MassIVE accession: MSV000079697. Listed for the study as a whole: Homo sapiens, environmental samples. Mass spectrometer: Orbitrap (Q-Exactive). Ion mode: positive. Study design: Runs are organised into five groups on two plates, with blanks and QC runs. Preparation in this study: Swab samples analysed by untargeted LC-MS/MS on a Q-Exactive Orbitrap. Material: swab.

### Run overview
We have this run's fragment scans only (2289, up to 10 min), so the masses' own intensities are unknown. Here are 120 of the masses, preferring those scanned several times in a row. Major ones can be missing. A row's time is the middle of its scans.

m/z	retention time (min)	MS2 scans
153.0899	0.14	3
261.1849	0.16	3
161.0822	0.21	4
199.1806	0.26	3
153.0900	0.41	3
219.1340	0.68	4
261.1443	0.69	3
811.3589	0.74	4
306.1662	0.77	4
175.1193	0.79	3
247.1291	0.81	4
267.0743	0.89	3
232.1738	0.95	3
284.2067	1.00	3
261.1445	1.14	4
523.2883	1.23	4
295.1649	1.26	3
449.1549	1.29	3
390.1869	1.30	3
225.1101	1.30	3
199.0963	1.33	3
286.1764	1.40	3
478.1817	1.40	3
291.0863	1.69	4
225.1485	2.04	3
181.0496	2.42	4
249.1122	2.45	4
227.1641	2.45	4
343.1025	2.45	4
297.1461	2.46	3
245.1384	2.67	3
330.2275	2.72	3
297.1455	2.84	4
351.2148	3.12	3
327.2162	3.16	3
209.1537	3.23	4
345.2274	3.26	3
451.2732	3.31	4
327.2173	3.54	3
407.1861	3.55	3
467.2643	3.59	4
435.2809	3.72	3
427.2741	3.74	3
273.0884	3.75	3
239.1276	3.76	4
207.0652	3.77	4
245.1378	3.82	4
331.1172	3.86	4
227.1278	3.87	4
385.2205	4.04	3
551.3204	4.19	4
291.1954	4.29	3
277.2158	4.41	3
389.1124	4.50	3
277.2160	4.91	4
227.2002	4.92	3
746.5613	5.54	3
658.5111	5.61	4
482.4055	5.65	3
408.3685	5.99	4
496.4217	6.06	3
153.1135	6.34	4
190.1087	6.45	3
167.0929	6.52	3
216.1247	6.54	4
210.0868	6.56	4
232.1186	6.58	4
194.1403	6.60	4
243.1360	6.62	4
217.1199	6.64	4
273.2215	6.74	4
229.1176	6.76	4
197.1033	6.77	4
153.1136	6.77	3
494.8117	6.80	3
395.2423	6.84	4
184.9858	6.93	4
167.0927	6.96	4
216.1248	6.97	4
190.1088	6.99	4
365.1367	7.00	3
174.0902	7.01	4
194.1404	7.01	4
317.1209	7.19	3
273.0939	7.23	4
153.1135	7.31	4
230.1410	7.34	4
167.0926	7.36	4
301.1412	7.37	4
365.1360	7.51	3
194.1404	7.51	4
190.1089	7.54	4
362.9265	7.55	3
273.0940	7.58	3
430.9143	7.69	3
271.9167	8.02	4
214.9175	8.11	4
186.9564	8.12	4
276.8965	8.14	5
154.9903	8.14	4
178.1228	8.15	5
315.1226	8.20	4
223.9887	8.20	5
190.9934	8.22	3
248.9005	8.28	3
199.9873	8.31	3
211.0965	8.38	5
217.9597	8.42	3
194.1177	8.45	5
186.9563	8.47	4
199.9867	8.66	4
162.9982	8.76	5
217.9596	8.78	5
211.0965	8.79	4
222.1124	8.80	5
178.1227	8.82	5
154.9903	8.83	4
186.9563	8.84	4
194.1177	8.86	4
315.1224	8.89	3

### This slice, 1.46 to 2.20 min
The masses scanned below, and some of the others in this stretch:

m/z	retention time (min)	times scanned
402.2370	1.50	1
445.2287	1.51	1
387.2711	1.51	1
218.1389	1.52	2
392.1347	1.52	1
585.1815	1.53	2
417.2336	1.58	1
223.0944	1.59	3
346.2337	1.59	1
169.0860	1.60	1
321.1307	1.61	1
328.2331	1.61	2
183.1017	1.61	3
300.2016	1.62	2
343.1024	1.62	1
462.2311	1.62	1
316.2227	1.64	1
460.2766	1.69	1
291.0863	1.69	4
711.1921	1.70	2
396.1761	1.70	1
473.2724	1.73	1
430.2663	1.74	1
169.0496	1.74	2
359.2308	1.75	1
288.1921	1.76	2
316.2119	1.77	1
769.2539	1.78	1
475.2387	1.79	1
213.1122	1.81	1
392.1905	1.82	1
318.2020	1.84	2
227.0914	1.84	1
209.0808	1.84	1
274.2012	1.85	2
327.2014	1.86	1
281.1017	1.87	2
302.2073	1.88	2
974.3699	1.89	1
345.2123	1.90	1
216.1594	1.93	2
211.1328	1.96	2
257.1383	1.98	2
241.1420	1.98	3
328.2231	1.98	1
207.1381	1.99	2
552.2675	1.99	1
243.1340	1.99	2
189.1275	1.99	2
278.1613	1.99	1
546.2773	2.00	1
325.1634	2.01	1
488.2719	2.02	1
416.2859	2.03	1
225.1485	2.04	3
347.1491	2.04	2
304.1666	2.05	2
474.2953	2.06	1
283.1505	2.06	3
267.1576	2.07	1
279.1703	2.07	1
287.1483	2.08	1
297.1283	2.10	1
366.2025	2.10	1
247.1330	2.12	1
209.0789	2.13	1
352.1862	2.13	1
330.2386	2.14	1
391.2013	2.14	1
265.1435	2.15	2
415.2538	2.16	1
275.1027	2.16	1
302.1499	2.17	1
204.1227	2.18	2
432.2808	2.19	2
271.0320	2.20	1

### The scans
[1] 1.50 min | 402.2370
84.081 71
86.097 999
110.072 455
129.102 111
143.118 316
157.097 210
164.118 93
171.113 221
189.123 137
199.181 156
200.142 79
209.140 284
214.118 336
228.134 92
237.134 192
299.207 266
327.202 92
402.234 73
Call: C17H32N5O6+; most likely C17H31N5O6 as [M+H]+. No structure assigned.
Peak formulas, by exact mass:
  402.234 precursor
  327.202 C15H27N4O4+ (loss of C2H5NO2)
  299.207 C14H27N4O3+ (loss of C3H5NO3)
  228.134 C10H18N3O3+ (loss of C7H14N2O3)
  214.118 C9H16N3O3+ (loss of C8H16N2O3)
  209.140 C10H17N4O+ (loss of C7H15NO5)
  200.142 C14H18N+
  199.181 C11H23N2O+
  189.123 C8H17N2O3+
  171.113 C8H15N2O2+
  164.118 C9H14N3+
  157.097 C7H13N2O2+
  143.118 C7H15N2O+
  129.102 C6H13N2O+
  110.072 C5H8N3+
  86.097 C5H12N+
  84.081 C5H10N+

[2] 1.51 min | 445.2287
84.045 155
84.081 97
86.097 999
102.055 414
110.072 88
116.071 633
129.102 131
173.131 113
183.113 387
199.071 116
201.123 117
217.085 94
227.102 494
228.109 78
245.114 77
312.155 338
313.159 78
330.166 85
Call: C19H33N4O8+; most likely C19H32N4O8 as [M+H]+. No structure assigned.
Peak formulas, by exact mass:
  330.166 C14H24N3O6+ (loss of C5H9NO2)
  312.155 C14H22N3O5+ (loss of C5H11NO3)
  245.114 C10H17N2O5+
  228.109 C7H18NO7+
  227.102 C10H15N2O4+
  217.085 C13H13O3+
  201.123 C9H17N2O3+
  199.071 C8H11N2O4+
  183.113 C9H15N2O2+
  129.102 C6H13N2O+
  116.071 C5H10NO2+
  110.072 C5H8N3+
  102.055 C4H8NO2+
  86.097 C5H12N+
  84.081 C5H10N+
  84.045 C4H6NO+

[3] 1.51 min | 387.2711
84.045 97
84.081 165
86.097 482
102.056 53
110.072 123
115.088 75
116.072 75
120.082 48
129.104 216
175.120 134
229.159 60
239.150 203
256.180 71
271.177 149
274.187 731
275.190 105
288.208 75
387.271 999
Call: Best ion formula, uncertain: C17H35N6O4+.
Peak formulas, by exact mass:
  387.271 precursor
  274.187 C11H24N5O3+ (loss of C6H11NO)
  271.177 C12H23N4O3+ (loss of C5H12N2O)
  256.180 C16H22N3+
  239.150 C11H19N4O2+ (loss of C6H16N2O2)
  175.120 C6H15N4O2+
  110.072 C5H8N3+
  86.097 C5H12N+
  84.081 C5H10N+
  84.045 C4H6NO+
Chance of each structure for C17H34N6O4 [M+H]+:
  isoleucylvalylarginine, CCC(C)C(N)C(=O)NC(C(=O)NC(CCCN=C(N)N)C(=O)O)C(C)C: 19%
  Ile-Arg-Val, CCC(C)C(N)C(=O)NC(CCCN=C(N)N)C(=O)NC(C(=O)O)C(C)C: 10%
  VIR, CCC(C)C(NC(=O)C(N)C(C)C)C(=O)NC(CCCN=C(N)N)C(=O)O: 3%
  none of these: 68%

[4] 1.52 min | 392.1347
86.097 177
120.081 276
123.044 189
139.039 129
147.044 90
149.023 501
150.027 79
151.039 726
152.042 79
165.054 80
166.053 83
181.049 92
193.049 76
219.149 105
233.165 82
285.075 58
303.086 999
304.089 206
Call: Composition C19H22NO8+; not identified further.
Peak formulas, by exact mass:
  303.086 C16H15O6+ (loss of C3H7NO2)
  285.075 C16H13O5+ (loss of C3H9NO3)
  193.049 C10H9O4+ (loss of C9H13NO4)
  181.049 C9H9O4+
  165.054 C9H9O3+
  151.039 C8H7O3+
  149.023 C8H5O3+
  147.044 C9H7O2+
  139.039 C7H7O3+
  123.044 C7H7O2+

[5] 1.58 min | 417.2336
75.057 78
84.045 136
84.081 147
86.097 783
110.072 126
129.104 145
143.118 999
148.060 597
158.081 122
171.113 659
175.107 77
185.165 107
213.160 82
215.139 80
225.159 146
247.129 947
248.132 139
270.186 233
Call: C18H33N4O7+; most likely C18H32N4O7 as [M+H]+. No structure assigned. Likely class: Polypeptides.
Peak formulas, by exact mass:
  247.129 C10H19N2O5+ (loss of C8H14N2O2)
  225.159 C12H21N2O2+ (loss of C6H12N2O5)
  215.139 C10H19N2O3+
  213.160 C11H21N2O2+
  185.165 C10H21N2O+
  175.107 C7H15N2O3+
  171.113 C8H15N2O2+
  158.081 C7H12NO3+
  148.060 C5H10NO4+
  143.118 C7H15N2O+
  110.072 C5H8N3+
  86.097 C5H12N+
  84.081 C5H10N+
  84.045 C4H6NO+

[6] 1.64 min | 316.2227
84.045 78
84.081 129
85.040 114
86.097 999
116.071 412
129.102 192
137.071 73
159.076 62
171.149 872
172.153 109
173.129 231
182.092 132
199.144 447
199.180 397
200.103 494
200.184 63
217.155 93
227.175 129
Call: C15H30N3O4+; most likely C15H29N3O4 as [M+H]+. No structure assigned.
Peak formulas, by exact mass:
  227.175 C12H23N2O2+ (loss of C3H7NO2)
  217.155 C10H21N2O3+ (loss of C5H9NO)
  200.103 C8H14N3O3+ (loss of C7H16O)
  199.180 C11H23N2O+ (loss of C4H7NO3)
  199.144 C10H19N2O2+ (loss of C5H11NO2)
  173.129 C8H17N2O2+ (loss of C7H13NO2)
  171.149 C9H19N2O+ (loss of C6H11NO3)
  159.076 C6H11N2O3+ (loss of C9H19NO)
  137.071 C7H9N2O+
  129.102 C6H13N2O+ (loss of C9H17NO3)
  116.071 C5H10NO2+
  86.097 C5H12N+
  85.040 C3H5N2O+
  84.081 C5H10N+
  84.045 C4H6NO+
Chance of each structure for C15H29N3O4 [M+H]+:
  Leu-Leu-Ala, CC(C)CC(N)C(=O)NC(CC(C)C)C(=O)NC(C)C(=O)O: 13%
  Leu-Ile-Ala, CCC(C)C(NC(=O)C(N)CC(C)C)C(=O)NC(C)C(=O)O: 6%
  Ile-Leu-Ala, CCC(C)C(N)C(=O)NC(CC(C)C)C(=O)NC(C)C(=O)O: 5%
  Ile-Ile-Ala, CCC(C)C(N)C(=O)NC(C(=O)NC(C)C(=O)O)C(C)CC: 4%
  none of these: 72%

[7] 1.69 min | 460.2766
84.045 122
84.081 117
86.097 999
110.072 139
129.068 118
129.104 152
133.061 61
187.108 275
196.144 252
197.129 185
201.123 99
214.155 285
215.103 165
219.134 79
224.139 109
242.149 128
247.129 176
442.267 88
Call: C20H38N5O7+; most likely C20H37N5O7 as [M+H]+. No structure assigned.
Peak formulas, by exact mass:
  442.267 C20H36N5O6+ (loss of H2O)
  247.129 C10H19N2O5+
  242.149 C11H20N3O3+
  224.139 C11H18N3O2+
  219.134 C9H19N2O4+
  215.103 C9H15N2O4+
  214.155 C10H20N3O2+
  201.123 C9H17N2O3+
  197.129 C10H17N2O2+
  196.144 C10H18N3O+
  187.108 C8H15N2O3+
  133.061 C4H9N2O3+
  110.072 C5H8N3+
  86.097 C5H12N+
  84.081 C5H10N+
  84.045 C4H6NO+

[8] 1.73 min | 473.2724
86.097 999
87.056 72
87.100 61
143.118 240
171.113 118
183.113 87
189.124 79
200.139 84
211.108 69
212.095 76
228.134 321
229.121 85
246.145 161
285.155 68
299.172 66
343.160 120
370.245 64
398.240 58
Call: C20H37N6O7+; most likely C20H36N6O7 as [M+H]+. No structure assigned.
Peak formulas, by exact mass:
  398.240 C18H32N5O5+ (loss of C2H5NO2)
  370.245 C17H32N5O4+ (loss of C3H5NO3)
  343.160 C14H23N4O6+ (loss of C6H14N2O)
  299.172 C13H23N4O4+ (loss of C7H14N2O3)
  285.155 C12H21N4O4+ (loss of C8H16N2O3)
  246.145 C10H20N3O4+
  228.134 C10H18N3O3+
  211.108 C10H15N2O3+
  200.139 C9H18N3O2+
  189.124 C8H17N2O3+
  183.113 C9H15N2O2+
  171.113 C8H15N2O2+
  143.118 C7H15N2O+
  87.056 C3H7N2O+
  86.097 C5H12N+

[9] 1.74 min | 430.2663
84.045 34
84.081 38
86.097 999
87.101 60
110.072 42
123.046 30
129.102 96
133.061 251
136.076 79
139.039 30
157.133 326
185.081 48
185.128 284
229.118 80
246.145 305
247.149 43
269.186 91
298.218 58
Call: C19H36N5O6+; most likely C19H35N5O6 as [M+H]+. No structure assigned.
Peak formulas, by exact mass:
  269.186 C14H25N2O3+ (loss of C5H11N3O3)
  246.145 C10H20N3O4+ (loss of C9H16N2O2)
  229.118 C10H17N2O4+
  185.128 C9H17N2O2+
  185.081 C9H13O4+
  157.133 C8H17N2O+
  136.076 C8H10NO+
  133.061 C4H9N2O3+
  129.102 C6H13N2O+
  110.072 C5H8N3+
  86.097 C5H12N+

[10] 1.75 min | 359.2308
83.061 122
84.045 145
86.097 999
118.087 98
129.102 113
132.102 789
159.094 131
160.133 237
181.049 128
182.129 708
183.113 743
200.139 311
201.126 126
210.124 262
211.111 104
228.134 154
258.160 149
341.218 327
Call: C16H31N4O5+; most likely C16H30N4O5 as [M+H]+. No structure assigned.
Peak formulas, by exact mass:
  341.218 C16H29N4O4+ (loss of H2O)
  258.160 C15H20N3O+
  228.134 C10H18N3O3+ (loss of C6H13NO2)
  211.111 C13H13N3+•
  210.124 C10H16N3O2+ (loss of C6H15NO3)
  200.139 C9H18N3O2+ (loss of C7H13NO3)
  183.113 C9H15N2O2+ (loss of C7H16N2O3)
  182.129 C9H16N3O+ (loss of C7H15NO4)
  181.049 C9H9O4+
  160.133 C8H18NO2+ (loss of C8H13N3O3)
  132.102 C6H14NO2+
  129.102 C6H13N2O+
  118.087 C5H12NO2+
  86.097 C5H12N+
  84.045 C4H6NO+
  83.061 C4H7N2+

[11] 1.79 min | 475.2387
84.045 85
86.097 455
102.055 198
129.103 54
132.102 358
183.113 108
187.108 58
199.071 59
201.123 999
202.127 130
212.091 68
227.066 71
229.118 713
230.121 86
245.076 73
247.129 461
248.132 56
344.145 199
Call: C20H35N4O9+; most likely C20H34N4O9 as [M+H]+. No structure assigned. Likely class: Polypeptides.
Peak formulas, by exact mass:
  344.145 C14H22N3O7+ (loss of C6H13NO2)
  247.129 C10H19N2O5+
  245.076 C9H13N2O6+
  229.118 C10H17N2O4+
  227.066 C9H11N2O5+
  212.091 C10H14NO4+
  201.123 C9H17N2O3+
  199.071 C8H11N2O4+
  187.108 C8H15N2O3+
  183.113 C9H15N2O2+
  132.102 C6H14NO2+
  129.103 C6H13N2O+
  102.055 C4H8NO2+
  86.097 C5H12N+
  84.045 C4H6NO+

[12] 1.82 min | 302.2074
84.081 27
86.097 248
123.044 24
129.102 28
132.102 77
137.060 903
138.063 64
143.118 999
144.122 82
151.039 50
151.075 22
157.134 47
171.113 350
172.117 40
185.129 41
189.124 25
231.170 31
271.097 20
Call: C14H28N3O4+; most likely C14H27N3O4 as [M+H]+. No structure assigned.
Peak formulas, by exact mass:
  185.129 C9H17N2O2+ (loss of C5H11NO2)
  171.113 C8H15N2O2+ (loss of C6H13NO2)
  157.134 C8H17N2O+ (loss of C6H11NO3)
  151.039 C8H7O3+
  143.118 C7H15N2O+ (loss of C7H13NO3)
  137.060 C8H9O2+
  132.102 C6H14NO2+ (loss of C8H14N2O2)
  86.097 C5H12N+
Chance of each structure for C14H27N3O4 [M+H]+:
  Ala-Val-Leu, CC(C)CC(NC(=O)C(NC(=O)C(C)N)C(C)C)C(=O)O: 18%
  Ala-Val-Ile, CCC(C)C(NC(=O)C(NC(=O)C(C)N)C(C)C)C(=O)O: 9%
  none of these: 73%

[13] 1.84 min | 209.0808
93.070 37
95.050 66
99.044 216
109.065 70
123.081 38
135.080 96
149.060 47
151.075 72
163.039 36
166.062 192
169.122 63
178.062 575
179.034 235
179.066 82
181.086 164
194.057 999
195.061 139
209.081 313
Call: C11H13O4+; most likely C11H12O4 as [M+H]+. No structure assigned.
Peak formulas, by exact mass:
  209.081 precursor
  194.057 C10H10O4+•
  181.086 C10H13O3+ (loss of CO)
  179.034 C9H7O4+ (loss of C2H6)
  178.062 C10H10O3+•
  166.062 C9H10O3+•
  151.075 C9H11O2+ (loss of C2H2O2)
  149.060 C9H9O2+ (loss of C2H4O2)
  135.080 C9H11O+ (loss of C2H2O3)
  109.065 C7H9O+ (loss of C4H4O3)
  99.044 C5H7O2+ (loss of C6H6O2)
  95.050 C6H7O+ (loss of C5H6O3)
Chance of each structure for C11H12O4 [M+H]+:
  4,6,7-trimethoxy-1-benzofuran, COc1cc(OC)c2ccoc2c1OC: 21%
  4,5,7-trimethoxy-2-benzofuran, COc1cc(OC)c2cocc2c1OC: 4%
  4,5,6-trimethoxy-1-benzofuran, COc1cc2occc2c(OC)c1OC: 4%
  none of these: 71%

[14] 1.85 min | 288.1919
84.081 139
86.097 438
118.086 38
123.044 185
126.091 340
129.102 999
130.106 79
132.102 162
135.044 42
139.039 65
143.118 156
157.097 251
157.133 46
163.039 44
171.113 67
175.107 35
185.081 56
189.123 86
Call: C13H26N3O4+; most likely C13H25N3O4 as [M+H]+. No structure assigned.
Peak formulas, by exact mass:
  189.123 C8H17N2O3+ (loss of C5H9NO)
  185.081 C9H13O4+ (loss of C4H13N3)
  171.113 C8H15N2O2+ (loss of C5H11NO2)
  157.133 C8H17N2O+ (loss of C5H9NO3)
  157.097 C7H13N2O2+ (loss of C6H13NO2)
  143.118 C7H15N2O+ (loss of C6H11NO3)
  139.039 C7H7O3+
  135.044 C8H7O2+
  132.102 C6H14NO2+ (loss of C7H12N2O2)
  129.102 C6H13N2O+ (loss of C7H13NO3)
  126.091 C7H12NO+ (loss of C6H14N2O3)
  123.044 C7H7O2+
  86.097 C5H12N+
  84.081 C5H10N+

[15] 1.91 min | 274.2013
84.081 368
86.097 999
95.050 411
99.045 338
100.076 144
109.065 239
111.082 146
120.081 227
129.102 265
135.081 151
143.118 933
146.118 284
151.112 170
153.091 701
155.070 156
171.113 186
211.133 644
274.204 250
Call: Best ion formula, uncertain: C14H28NO4+.
Peak formulas, by exact mass:
  274.204 precursor
  211.133 C12H19O3+
  146.118 C7H16NO2+ (loss of C7H12O2)
  135.081 C9H11O+
  120.081 C8H10N+
  109.065 C7H9O+
  100.076 C5H10NO+ (loss of C9H18O3)
  99.045 C5H7O2+ (loss of C9H21NO2)
  95.050 C6H7O+
  86.097 C5H12N+ (loss of C9H16O4)
  84.081 C5H10N+ (loss of C9H18O4)

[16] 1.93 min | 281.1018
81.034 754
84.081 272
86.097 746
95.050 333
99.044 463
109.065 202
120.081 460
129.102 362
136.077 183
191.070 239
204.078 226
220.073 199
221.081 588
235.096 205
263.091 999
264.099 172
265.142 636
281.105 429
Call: Losses from the precursor: H2O to 263.091, CH2O2 to 235.096, C2H4O2 to 221.081. Low-mass fragments fit 129.102 C6H13N2O+, 120.081 C8H10N+, 109.065 C7H9O+, 99.044 C5H7O2+, 95.050 C6H7O+, 86.097 C5H12N+, 84.081 C5H10N+, 81.034 C5H5O+.

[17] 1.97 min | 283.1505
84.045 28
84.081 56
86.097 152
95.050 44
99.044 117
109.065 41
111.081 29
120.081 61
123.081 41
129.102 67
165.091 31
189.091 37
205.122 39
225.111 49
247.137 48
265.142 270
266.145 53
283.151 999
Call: Low-mass fragments fit 111.081 C7H11O+, 99.044 C5H7O2+, 86.097 C5H12N+, 84.081 C5H10N+.

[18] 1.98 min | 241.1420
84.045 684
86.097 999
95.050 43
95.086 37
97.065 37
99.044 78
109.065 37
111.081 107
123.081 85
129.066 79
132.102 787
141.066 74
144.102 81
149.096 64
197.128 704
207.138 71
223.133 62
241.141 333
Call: Low-mass fragments fit 123.081 C8H11O+, 111.081 C7H11O+, 99.044 C5H7O2+, 86.097 C5H12N+.

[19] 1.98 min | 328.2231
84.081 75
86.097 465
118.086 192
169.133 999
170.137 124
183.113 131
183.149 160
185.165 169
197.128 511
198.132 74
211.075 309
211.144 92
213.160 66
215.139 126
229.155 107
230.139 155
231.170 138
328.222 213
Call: C16H30N3O4+; most likely C16H29N3O4 as [M+H]+. No structure assigned.
Peak formulas, by exact mass:
  328.222 precursor
  231.170 C11H23N2O3+ (loss of C5H7NO)
  230.139 C11H20NO4+ (loss of C5H10N2)
  229.155 C11H21N2O3+ (loss of C5H9NO)
  215.139 C10H19N2O3+ (loss of C6H11NO)
  213.160 C11H21N2O2+ (loss of C5H9NO2)
  211.144 C11H19N2O2+ (loss of C5H11NO2)
  197.128 C10H17N2O2+ (loss of C6H13NO2)
  185.165 C10H21N2O+ (loss of C6H9NO3)
  183.149 C10H19N2O+ (loss of C6H11NO3)
  183.113 C9H15N2O2+ (loss of C7H15NO2)
  169.133 C9H17N2O+ (loss of C7H13NO3)
  118.086 C5H12NO2+
  86.097 C5H12N+
  84.081 C5H10N+

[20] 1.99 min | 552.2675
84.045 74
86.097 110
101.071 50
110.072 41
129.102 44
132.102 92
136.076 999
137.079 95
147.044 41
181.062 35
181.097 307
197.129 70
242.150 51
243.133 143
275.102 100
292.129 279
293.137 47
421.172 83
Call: C25H38N5O9+; most likely C25H37N5O9 as [M+H]+. No structure assigned. Likely class: Polypeptides.
Peak formulas, by exact mass:
  421.172 C19H25N4O7+ (loss of C6H13NO2)
  292.129 C14H18N3O4+
  275.102 C14H15N2O4+
  243.133 C11H19N2O4+
  242.150 C11H20N3O3+
  197.129 C10H17N2O2+
  181.097 C9H13N2O2+
  147.044 C9H7O2+
  136.076 C8H10NO+
  132.102 C6H14NO2+
  129.102 C6H13N2O+
  110.072 C5H8N3+
  101.071 C4H9N2O+
  86.097 C5H12N+
  84.045 C4H6NO+

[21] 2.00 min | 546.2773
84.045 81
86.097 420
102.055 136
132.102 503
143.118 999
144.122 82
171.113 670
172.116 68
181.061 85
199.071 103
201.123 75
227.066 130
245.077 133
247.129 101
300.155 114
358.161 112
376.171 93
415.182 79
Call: C23H40N5O10+; most likely C23H39N5O10 as [M+H]+. No structure assigned.
Peak formulas, by exact mass:
  415.182 C17H27N4O8+ (loss of C6H13NO2)
  376.171 C15H26N3O8+ (loss of C8H14N2O2)
  358.161 C15H24N3O7+ (loss of C8H16N2O3)
  300.155 C13H22N3O5+
  247.129 C10H19N2O5+
  245.077 C9H13N2O6+
  227.066 C9H11N2O5+
  201.123 C9H17N2O3+
  199.071 C8H11N2O4+
  181.061 C8H9N2O3+
  171.113 C8H15N2O2+
  143.118 C7H15N2O+
  132.102 C6H14NO2+
  102.055 C4H8NO2+
  86.097 C5H12N+
  84.045 C4H6NO+

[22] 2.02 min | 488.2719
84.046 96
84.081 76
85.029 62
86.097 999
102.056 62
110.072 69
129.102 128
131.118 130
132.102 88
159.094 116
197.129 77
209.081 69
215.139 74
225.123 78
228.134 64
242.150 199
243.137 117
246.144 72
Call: C21H38N5O8+; most likely C21H37N5O8 as [M+H]+. No structure assigned.
Peak formulas, by exact mass:
  246.144 C10H20N3O4+
  243.137 C16H19O2+
  242.150 C11H20N3O3+
  228.134 C10H18N3O3+
  225.123 C11H17N2O3+
  215.139 C10H19N2O3+
  209.081 C11H13O4+
  197.129 C10H17N2O2+
  132.102 C6H14NO2+
  131.118 C6H15N2O+
  129.102 C6H13N2O+
  110.072 C5H8N3+
  86.097 C5H12N+
  85.029 C4H5O2+
  84.081 C5H10N+

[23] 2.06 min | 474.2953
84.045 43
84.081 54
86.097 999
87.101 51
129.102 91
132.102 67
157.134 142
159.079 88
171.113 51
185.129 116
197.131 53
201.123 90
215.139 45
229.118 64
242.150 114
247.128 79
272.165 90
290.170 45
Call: Low-mass fragments fit 86.097 C5H12N+, 84.081 C5H10N+. Tentative formulas, best first: C26H40N3O5+ 0.44.

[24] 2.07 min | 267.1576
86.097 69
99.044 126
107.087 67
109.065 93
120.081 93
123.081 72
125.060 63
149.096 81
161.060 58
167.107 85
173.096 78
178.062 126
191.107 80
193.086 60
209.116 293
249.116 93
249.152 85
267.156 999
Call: Low-mass fragments fit 125.060 C7H9O2+, 123.081 C8H11O+, 120.081 C8H10N+, 109.065 C7H9O+, 99.044 C5H7O2+, 86.097 C5H12N+.

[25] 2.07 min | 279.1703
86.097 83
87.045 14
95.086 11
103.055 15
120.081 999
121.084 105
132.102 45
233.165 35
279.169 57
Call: Putatively H-Phe-Leu-OH (C15H22N2O3, [M+H]+): CC(C)CC(NC(=O)C(N)Cc1ccccc1)C(=O)O Ambiguous: Phenylalanylisoleucine (CCC(C)C(NC(=O)C(N)Cc1ccccc1)C(=O)O) fits too.
Peak formulas, by exact mass:
  279.169 precursor
  233.165 C14H21N2O+ (loss of CH2O2)
  132.102 C6H14NO2+ (loss of C9H9NO)
  120.081 C8H10N+ (loss of C7H13NO3)
  103.055 C8H7+ (loss of C7H16N2O3)
  86.097 C5H12N+ (loss of C10H11NO3)

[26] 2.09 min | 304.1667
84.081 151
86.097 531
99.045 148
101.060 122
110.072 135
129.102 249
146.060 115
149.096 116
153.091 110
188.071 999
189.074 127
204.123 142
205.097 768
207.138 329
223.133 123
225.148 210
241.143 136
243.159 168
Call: Likely Val-trp, CC(C)C(N)C(=O)NC(Cc1c[nH]c2ccccc12)C(=O)O or a close isomer (C16H21N3O3, [M+H]+).
Peak formulas, by exact mass:
  241.143 C11H19N3O3+•
  223.133 C13H19O3+ (loss of C3H3N3)
  207.138 C13H19O2+ (loss of C3H3N3O)
  205.097 C11H13N2O2+ (loss of C5H9NO)
  188.071 C11H10NO2+ (loss of C5H12N2O)
  153.091 C9H13O2+ (loss of C7H9N3O)
  149.096 C10H13O+ (loss of C6H9N3O2)
  146.060 C9H8NO+ (loss of C7H14N2O2)
  129.102 C6H13N2O+ (loss of C10H9NO2)
  110.072 C5H8N3+ (loss of C11H14O3)
  101.060 C5H9O2+
  99.045 C5H7O2+
  86.097 C5H12N+
  84.081 C5H10N+
Chance of each structure for C16H21N3O3 [M+H]+:
  Val-trp, CC(C)C(N)C(=O)NC(Cc1c[nH]c2ccccc12)C(=O)O: 23%
  2-(2-aminopentanoylamino)-3-(1H-indol-3-yl)propanoic acid, CCCC(N)C(=O)NC(Cc1c[nH]c2ccccc12)C(=O)O: 3%
  none of these: 74%

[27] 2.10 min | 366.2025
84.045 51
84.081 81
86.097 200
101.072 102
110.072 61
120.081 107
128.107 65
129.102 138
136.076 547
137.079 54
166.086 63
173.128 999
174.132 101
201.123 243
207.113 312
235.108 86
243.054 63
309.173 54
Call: Tentatively Thr-Val-Phe, CC(C)C(NC(=O)C(N)C(C)O)C(=O)NC(Cc1ccccc1)C(=O)O or a related isomer (C18H27N3O5, [M+H]+). Likely class: Polypeptides.
Peak formulas, by exact mass:
  235.108 C12H15N2O3+ (loss of C6H13NO2)
  207.113 C11H15N2O2+ (loss of C7H13NO3)
  201.123 C9H17N2O3+ (loss of C9H11NO2)
  173.128 C8H17N2O2+ (loss of C10H11NO3)
  166.086 C9H12NO2+
  136.076 C8H10NO+
  129.102 C6H13N2O+
  128.107 C7H14NO+
  120.081 C8H10N+
  110.072 C5H8N3+
  86.097 C5H12N+
  84.081 C5H10N+
  84.045 C4H6NO+

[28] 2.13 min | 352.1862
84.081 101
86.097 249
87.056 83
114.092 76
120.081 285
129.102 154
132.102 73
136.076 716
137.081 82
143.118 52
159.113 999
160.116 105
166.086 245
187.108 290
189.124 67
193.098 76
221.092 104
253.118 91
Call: C17H26N3O5+; most likely C17H25N3O5 as [M+H]+. No structure assigned.
Peak formulas, by exact mass:
  253.118 C12H17N2O4+ (loss of C5H9NO)
  221.092 C11H13N2O3+ (loss of C6H13NO2)
  193.098 C10H13N2O2+ (loss of C7H13NO3)
  189.124 C8H17N2O3+ (loss of C9H9NO2)
  187.108 C8H15N2O3+ (loss of C9H11NO2)
  166.086 C9H12NO2+ (loss of C8H14N2O3)
  159.113 C7H15N2O2+ (loss of C10H11NO3)
  143.118 C7H15N2O+
  136.076 C8H10NO+
  132.102 C6H14NO2+
  129.102 C6H13N2O+
  120.081 C8H10N+
  114.092 C6H12NO+
  87.056 C3H7N2O+
  86.097 C5H12N+
  84.081 C5H10N+

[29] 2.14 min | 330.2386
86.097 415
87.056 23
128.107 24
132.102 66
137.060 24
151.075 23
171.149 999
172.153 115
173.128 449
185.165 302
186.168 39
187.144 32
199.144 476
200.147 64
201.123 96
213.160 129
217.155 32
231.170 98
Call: C16H32N3O4+; most likely C16H31N3O4 as [M+H]+. No structure assigned.
Peak formulas, by exact mass:
  231.170 C11H23N2O3+ (loss of C5H9NO)
  213.160 C11H21N2O2+ (loss of C5H11NO2)
  201.123 C9H17N2O3+ (loss of C7H15NO)
  199.144 C10H19N2O2+ (loss of C6H13NO2)
  185.165 C10H21N2O+ (loss of C6H11NO3)
  173.128 C8H17N2O2+ (loss of C8H15NO2)
  171.149 C9H19N2O+ (loss of C7H13NO3)
  132.102 C6H14NO2+ (loss of C10H18N2O2)
  86.097 C5H12N+

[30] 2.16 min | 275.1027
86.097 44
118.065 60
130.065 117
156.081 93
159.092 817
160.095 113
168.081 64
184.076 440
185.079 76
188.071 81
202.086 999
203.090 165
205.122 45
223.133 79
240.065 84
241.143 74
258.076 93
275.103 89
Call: Best formula C14H14N2O4 as [M+H]+; not identified further.
Peak formulas, by exact mass:
  275.103 precursor
  258.076 C14H12NO4+ (loss of NH3)
  240.065 C14H10NO3+ (loss of H2O + NH3)
  202.086 C12H12NO2+ (loss of C2H3NO2)
  188.071 C11H10NO2+ (loss of C3H5NO2)
  184.076 C12H10NO+ (loss of C2H5NO3)
  168.081 C12H10N+ (loss of C2H5NO4)
  159.092 C10H11N2+ (loss of C4H4O4)
  156.081 C11H10N+ (loss of C3H5NO4)
  130.065 C9H8N+ (loss of C5H7NO4)
  118.065 C8H8N+ (loss of C6H7NO4)

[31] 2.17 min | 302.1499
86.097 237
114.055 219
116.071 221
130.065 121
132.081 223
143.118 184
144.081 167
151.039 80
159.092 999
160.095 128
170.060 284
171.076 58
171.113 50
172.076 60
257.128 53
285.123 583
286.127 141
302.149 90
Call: Tentative: trp-pro (C16H19N3O3, [M+H]+), NC(Cc1c[nH]c2ccccc12)C(=O)N1CCCC1C(=O)O, or a close isomer. Class: Organic acids and derivatives / Carboxylic acids and derivatives.
Peak formulas, by exact mass:
  302.149 precursor
  285.123 C16H17N2O3+ (loss of NH3)
  257.128 C15H17N2O2+ (loss of CH3NO)
  170.060 C11H8NO+ (loss of C5H12N2O2)
  159.092 C10H11N2+ (loss of C6H9NO3)
  144.081 C10H10N+ (loss of C6H10N2O3)
  132.081 C9H10N+ (loss of C7H10N2O3)

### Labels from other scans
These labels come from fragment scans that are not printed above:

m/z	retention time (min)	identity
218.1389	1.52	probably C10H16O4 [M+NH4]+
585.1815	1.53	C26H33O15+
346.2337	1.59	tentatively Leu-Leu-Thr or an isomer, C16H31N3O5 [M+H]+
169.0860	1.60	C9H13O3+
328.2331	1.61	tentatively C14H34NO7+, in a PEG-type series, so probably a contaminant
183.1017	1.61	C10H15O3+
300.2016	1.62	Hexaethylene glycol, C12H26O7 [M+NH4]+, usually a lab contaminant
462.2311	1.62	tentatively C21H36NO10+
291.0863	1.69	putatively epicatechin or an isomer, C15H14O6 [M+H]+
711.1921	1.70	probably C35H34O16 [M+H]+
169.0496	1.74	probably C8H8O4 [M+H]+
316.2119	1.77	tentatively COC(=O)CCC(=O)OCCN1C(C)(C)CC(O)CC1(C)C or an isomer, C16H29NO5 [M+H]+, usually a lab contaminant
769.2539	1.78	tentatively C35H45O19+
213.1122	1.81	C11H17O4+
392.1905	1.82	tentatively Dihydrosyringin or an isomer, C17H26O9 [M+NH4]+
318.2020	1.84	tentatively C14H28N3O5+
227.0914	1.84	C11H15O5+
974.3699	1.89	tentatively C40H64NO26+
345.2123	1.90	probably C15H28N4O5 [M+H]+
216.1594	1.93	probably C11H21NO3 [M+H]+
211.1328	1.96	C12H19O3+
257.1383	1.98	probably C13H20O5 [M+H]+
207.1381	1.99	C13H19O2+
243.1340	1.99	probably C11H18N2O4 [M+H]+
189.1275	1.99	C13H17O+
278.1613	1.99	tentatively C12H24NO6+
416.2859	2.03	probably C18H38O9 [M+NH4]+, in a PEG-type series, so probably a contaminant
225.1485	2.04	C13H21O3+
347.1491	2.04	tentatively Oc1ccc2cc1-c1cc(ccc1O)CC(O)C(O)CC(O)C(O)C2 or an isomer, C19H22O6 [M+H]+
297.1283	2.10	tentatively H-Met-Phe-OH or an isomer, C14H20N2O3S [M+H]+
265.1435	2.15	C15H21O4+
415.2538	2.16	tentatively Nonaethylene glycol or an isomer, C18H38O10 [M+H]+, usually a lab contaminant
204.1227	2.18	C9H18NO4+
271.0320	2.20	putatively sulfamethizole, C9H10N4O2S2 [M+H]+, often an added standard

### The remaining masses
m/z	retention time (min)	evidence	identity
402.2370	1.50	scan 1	probably C17H31N5O6 [M+H]+
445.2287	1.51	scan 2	probably C19H32N4O8 [M+H]+
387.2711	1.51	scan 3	tentatively C17H35N6O4+
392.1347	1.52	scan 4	C19H22NO8+
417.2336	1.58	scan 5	probably C18H32N4O7 [M+H]+
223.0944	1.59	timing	probably [M+Na]+ of the molecule that gives 218.1389 (C10H16O4)
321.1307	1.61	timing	probably [M+K]+ of the molecule that gives 300.2016 (Hexaethylene glycol), usually a lab contaminant
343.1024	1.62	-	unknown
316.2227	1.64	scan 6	probably C15H29N3O4 [M+H]+
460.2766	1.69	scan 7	probably C20H37N5O7 [M+H]+
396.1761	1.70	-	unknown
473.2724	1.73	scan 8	probably C20H36N6O7 [M+H]+
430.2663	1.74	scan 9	probably C19H35N5O6 [M+H]+
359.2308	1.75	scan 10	probably C16H30N4O5 [M+H]+
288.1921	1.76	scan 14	probably C13H25N3O4 [M+H]+
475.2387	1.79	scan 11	probably C20H34N4O9 [M+H]+
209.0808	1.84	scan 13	probably C11H12O4 [M+H]+
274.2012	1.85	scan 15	tentatively C14H28NO4+
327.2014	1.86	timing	probably [M+H-H2O]+ of the molecule that gives 345.2123 (C15H28N4O5)
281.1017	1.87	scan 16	unknown
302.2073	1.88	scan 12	probably C14H27N3O4 [M+H]+
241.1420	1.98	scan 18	unknown
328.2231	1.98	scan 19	probably C16H29N3O4 [M+H]+
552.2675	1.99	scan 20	probably C25H37N5O9 [M+H]+
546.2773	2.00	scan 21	probably C23H39N5O10 [M+H]+
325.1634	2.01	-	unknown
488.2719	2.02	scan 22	probably C21H37N5O8 [M+H]+
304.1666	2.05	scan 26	likely Val-trp or an isomer, C16H21N3O3 [M+H]+
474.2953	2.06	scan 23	unknown
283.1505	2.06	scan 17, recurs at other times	unknown (perhaps background, or a peak's tail)
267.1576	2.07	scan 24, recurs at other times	unknown (perhaps background, or a peak's tail)
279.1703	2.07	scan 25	putatively H-Phe-Leu-OH or an isomer, C15H22N2O3 [M+H]+
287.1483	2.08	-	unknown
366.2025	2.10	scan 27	tentatively Thr-Val-Phe or an isomer, C18H27N3O5 [M+H]+
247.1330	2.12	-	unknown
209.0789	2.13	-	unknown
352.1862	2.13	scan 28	probably C17H25N3O5 [M+H]+
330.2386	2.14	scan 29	probably C16H31N3O4 [M+H]+
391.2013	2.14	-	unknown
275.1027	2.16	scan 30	probably C14H14N2O4 [M+H]+
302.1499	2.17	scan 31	tentatively trp-pro or an isomer, C16H19N3O3 [M+H]+
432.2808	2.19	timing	probably [M+NH4]+ of the molecule that gives 415.2538 (tentatively Nonaethylene glycol or an isomer), usually a lab contaminant

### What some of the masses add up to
- At 1.52 min, 2 masses probably come from one molecule, C10H16O4: 218.1389 [M+NH4]+ and 223.0944 [M+Na]+.
- At 1.62 min, 2 masses probably come from one molecule, Hexaethylene glycol (C12H26O7), usually a lab contaminant: 300.2016 [M+NH4]+ and 321.1307 [M+K]+.
- At 1.90 min, 2 masses probably come from one molecule, C15H28N4O5: 345.2123 [M+H]+ and 327.2014 [M+H-H2O]+.
- At 2.16 min, 2 masses probably come from one molecule, tentatively Nonaethylene glycol or an isomer (C18H38O10), usually a lab contaminant: 415.2538 [M+H]+ and 432.2808 [M+NH4]+.